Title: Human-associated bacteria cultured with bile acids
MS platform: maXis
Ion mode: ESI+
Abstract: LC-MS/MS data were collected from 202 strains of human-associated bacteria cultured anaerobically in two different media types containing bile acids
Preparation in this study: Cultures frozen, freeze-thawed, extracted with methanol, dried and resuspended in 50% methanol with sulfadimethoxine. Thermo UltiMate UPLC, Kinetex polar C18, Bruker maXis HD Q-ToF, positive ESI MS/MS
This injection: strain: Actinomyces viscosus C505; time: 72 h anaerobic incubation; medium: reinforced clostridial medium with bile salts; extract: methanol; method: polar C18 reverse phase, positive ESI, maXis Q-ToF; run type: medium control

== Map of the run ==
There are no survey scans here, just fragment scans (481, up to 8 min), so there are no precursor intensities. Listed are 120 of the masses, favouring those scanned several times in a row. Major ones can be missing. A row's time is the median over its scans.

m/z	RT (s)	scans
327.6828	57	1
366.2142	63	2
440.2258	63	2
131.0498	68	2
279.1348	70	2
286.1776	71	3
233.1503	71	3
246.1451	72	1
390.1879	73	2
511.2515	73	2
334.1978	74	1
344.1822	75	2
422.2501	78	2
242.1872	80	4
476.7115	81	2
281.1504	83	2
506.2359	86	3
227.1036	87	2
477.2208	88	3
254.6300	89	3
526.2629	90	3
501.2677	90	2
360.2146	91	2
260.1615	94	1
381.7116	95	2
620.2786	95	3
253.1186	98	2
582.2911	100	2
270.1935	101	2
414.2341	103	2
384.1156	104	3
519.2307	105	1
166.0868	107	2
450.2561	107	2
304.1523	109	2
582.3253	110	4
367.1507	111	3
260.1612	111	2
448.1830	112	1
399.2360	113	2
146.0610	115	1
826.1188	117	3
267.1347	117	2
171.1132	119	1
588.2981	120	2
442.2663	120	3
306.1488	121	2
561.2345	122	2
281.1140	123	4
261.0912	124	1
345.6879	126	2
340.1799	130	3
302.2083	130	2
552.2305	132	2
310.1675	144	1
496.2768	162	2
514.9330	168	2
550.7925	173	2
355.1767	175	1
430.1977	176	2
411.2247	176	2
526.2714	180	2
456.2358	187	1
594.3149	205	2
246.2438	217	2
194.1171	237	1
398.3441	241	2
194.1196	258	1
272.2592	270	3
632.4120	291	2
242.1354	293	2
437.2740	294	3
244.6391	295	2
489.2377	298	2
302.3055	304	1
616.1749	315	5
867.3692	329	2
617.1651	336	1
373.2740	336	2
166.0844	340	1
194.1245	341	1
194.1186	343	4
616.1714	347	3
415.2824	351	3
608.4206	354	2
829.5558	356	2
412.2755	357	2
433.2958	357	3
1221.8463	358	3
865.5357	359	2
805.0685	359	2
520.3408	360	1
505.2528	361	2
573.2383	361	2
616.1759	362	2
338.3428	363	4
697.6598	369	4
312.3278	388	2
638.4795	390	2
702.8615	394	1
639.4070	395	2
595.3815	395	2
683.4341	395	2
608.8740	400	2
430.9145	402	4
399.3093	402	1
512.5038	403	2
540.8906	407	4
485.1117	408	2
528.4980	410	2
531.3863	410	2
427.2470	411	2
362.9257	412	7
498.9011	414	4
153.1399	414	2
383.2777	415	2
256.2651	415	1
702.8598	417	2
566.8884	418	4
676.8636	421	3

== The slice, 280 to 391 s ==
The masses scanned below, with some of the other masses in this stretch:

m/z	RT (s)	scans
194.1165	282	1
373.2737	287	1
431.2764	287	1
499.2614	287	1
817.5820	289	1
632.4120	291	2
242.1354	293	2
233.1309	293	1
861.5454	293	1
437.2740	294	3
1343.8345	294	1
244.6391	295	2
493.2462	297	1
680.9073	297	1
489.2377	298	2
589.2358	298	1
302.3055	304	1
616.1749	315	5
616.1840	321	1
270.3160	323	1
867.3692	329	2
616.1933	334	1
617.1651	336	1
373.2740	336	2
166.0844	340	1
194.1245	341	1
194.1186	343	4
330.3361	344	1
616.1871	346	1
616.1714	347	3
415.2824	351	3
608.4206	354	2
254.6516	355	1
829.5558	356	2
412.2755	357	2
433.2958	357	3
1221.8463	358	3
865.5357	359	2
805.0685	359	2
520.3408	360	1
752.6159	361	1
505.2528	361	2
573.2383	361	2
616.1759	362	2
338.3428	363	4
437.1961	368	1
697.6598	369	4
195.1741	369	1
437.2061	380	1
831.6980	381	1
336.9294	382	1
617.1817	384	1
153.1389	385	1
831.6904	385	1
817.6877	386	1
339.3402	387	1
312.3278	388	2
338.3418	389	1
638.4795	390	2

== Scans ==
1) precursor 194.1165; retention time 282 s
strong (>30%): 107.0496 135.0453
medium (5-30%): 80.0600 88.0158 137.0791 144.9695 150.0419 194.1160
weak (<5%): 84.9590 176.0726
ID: The ion is C11H16NO2+. This scan alone may not settle the call.

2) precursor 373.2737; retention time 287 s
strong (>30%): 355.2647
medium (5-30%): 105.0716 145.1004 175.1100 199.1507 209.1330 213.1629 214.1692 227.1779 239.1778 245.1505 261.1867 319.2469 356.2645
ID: The ion is C24H37O3+.

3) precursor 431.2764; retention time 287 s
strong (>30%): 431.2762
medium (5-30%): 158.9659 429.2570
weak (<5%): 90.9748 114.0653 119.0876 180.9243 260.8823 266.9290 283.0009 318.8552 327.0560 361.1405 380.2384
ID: The ion is C24H40NaO5+. This scan alone may not settle the call.

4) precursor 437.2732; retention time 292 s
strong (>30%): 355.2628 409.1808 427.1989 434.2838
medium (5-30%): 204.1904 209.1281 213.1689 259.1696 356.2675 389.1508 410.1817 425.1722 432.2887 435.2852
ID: Best ion formula, uncertain: C25H41O4S+. This scan alone may not settle the call. Much of the strong signal is not assigned to this ion.

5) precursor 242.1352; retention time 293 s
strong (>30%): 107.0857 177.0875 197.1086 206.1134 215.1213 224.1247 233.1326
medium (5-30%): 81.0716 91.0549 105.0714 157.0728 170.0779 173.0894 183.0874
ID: Mass differences fit H2O to 224.1247, 2 H2O to 206.1134. Formula: undetermined. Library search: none.

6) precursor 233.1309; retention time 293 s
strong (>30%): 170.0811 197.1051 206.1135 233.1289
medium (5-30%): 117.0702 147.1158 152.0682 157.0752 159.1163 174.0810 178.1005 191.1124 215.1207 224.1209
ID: Mass differences fit H2O to 215.1207. Low-mass fragments fit 159.1163 C12H15+, 117.0702 C9H9+. Formula: undetermined. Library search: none.

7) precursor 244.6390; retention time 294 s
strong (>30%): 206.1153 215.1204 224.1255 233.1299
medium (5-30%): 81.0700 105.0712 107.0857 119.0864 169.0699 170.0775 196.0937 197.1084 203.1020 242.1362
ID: Formula: undetermined. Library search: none.

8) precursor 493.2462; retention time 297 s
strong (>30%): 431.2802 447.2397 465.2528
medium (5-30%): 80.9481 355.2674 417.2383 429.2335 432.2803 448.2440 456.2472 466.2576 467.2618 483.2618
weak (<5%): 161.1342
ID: Best ion formula, uncertain: C27H33N4O5+. This scan alone may not settle the call.

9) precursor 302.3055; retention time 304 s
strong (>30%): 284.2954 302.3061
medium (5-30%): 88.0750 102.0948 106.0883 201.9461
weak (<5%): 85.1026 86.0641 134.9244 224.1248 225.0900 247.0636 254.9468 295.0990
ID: Ion C18H40NO2+, likely [M+H]+ of C18H39NO2; structure open.

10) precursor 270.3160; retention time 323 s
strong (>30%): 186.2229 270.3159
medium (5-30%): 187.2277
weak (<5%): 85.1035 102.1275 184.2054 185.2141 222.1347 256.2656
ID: The ion is C18H40N+. This scan alone may not settle the call.

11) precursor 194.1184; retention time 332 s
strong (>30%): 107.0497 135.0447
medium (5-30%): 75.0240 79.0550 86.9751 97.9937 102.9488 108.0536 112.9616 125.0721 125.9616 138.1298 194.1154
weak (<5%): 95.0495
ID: The ion is C11H16NO2+. This scan alone may not settle the call. Confidence 0.98.
Peaks:
194.1154 precursor
135.0447 C8H7O2+ (loss of C3H9N)
107.0497 C7H7O+ (loss of C4H9NO)
95.0495 C6H7O+ (loss of C5H9NO)
79.0550 C6H7+

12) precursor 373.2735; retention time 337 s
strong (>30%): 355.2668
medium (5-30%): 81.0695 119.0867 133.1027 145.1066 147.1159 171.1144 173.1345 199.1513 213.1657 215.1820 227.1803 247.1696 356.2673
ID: The ion is C24H37O3+.

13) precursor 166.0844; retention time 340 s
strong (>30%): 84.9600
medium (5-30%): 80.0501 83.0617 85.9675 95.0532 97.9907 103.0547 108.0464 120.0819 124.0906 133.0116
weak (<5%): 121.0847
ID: Formula: undetermined. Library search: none.

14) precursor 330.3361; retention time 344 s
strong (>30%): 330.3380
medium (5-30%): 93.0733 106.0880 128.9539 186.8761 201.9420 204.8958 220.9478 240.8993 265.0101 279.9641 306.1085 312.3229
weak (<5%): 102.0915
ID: The ion is C20H44NO2+. This scan alone may not settle the call.

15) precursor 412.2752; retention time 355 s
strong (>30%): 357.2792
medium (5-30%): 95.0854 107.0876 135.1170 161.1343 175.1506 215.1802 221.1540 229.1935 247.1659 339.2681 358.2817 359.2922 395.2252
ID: Low-mass fragments fit 135.1170 C10H15+, 95.0854 C7H11+. Formula: undetermined. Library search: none.

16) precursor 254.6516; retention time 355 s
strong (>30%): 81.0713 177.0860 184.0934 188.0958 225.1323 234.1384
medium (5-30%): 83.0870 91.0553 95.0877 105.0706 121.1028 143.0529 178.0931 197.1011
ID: Formula: undetermined. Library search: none.

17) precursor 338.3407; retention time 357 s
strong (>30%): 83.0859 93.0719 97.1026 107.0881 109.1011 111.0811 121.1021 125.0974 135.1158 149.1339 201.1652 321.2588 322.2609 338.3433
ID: Best ion formula, uncertain: C22H44NO+.

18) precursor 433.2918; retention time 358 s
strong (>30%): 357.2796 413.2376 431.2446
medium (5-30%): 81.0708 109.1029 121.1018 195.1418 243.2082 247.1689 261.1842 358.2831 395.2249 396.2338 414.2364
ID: The ion is C24H42NaO5+. This ion alone may not settle the call. Much of the strong signal is not assigned to this ion.

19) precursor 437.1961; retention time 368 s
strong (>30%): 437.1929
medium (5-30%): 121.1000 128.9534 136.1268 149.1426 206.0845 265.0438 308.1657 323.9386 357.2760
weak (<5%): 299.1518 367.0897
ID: Best ion formula, uncertain: C24H30NaO6+. This scan alone may not settle the call.

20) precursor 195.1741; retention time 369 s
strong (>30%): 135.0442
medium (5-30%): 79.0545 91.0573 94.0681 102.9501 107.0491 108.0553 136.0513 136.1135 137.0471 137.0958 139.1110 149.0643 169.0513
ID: Ion C13H23O+, likely [M+H]+ of C13H22O; structure open. Much of the strong signal is not assigned to this ion.

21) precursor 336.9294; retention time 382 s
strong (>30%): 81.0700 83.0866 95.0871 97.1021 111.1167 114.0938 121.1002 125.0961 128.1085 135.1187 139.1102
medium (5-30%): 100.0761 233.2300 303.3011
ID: Low-mass fragments fit 111.1167 C8H15+, 100.0761 C5H10NO+, 97.1021 C7H13+, 81.0700 C6H9+. Formula: undetermined. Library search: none.

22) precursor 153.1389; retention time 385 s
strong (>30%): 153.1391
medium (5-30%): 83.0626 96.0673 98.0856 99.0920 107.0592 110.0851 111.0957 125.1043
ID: Best ion formula, uncertain: C9H17N2+.

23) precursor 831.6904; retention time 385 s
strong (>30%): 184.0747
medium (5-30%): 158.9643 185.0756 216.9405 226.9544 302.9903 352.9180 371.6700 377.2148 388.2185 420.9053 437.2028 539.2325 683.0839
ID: Best ion formula, uncertain: C47H96N2O7P+.
Peaks:
184.0747 C12H10NO+

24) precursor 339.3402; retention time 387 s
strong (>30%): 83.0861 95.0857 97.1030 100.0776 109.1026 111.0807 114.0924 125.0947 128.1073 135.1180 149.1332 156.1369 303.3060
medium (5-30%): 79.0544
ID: Low-mass fragments fit 128.1073 C7H14NO+, 111.0807 C7H11O+, 95.0857 C7H11+, 83.0861 C6H11+, 79.0544 C6H7+. Formula: undetermined. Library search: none.

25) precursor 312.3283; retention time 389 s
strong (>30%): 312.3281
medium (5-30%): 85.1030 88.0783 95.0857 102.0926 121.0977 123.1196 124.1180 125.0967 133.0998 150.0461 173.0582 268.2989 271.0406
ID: Best ion formula, uncertain: C20H42NO+. This scan alone may not settle the call.

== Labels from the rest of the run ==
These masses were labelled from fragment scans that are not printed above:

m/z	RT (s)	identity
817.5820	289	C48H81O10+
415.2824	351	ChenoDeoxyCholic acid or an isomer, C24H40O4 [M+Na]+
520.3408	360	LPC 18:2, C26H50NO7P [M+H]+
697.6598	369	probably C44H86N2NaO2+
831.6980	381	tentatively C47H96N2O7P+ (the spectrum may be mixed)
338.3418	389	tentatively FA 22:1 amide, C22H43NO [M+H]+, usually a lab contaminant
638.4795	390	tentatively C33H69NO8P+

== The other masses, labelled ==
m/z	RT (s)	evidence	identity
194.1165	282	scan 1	probably C11H16NO2+
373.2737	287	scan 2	probably C24H37O3+
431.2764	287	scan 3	probably C24H40NaO5+
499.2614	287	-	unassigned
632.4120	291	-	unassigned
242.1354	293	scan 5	unassigned
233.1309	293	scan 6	unassigned
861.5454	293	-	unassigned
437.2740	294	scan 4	tentatively C25H41O4S+ (the spectrum may be mixed)
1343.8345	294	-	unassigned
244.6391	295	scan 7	unassigned
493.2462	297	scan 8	tentatively C27H33N4O5+
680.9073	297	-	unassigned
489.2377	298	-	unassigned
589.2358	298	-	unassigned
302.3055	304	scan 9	probably C18H39NO2 [M+H]+
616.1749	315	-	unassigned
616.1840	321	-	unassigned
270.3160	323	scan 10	probably C18H40N+
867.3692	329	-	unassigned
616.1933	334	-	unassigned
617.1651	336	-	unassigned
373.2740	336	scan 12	probably C24H37O3+
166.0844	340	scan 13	unassigned
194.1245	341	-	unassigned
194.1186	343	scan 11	probably C11H16NO2+
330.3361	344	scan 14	probably C20H44NO2+
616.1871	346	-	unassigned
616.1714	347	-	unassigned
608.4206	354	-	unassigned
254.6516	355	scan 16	unassigned
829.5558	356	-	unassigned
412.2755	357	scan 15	unassigned
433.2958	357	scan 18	probably C24H42NaO5+ (the spectrum may be mixed)
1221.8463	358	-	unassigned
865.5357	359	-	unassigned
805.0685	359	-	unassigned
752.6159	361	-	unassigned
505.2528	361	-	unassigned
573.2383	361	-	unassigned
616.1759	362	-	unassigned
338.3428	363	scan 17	tentatively C22H44NO+
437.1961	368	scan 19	tentatively C24H30NaO6+
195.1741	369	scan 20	probably C13H22O [M+H]+ (the spectrum may be mixed)
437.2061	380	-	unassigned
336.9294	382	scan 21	unassigned
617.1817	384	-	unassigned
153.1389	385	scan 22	tentatively C9H17N2+
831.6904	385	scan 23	tentatively C47H96N2O7P+
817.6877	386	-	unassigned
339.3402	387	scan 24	unassigned
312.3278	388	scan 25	tentatively C20H42NO+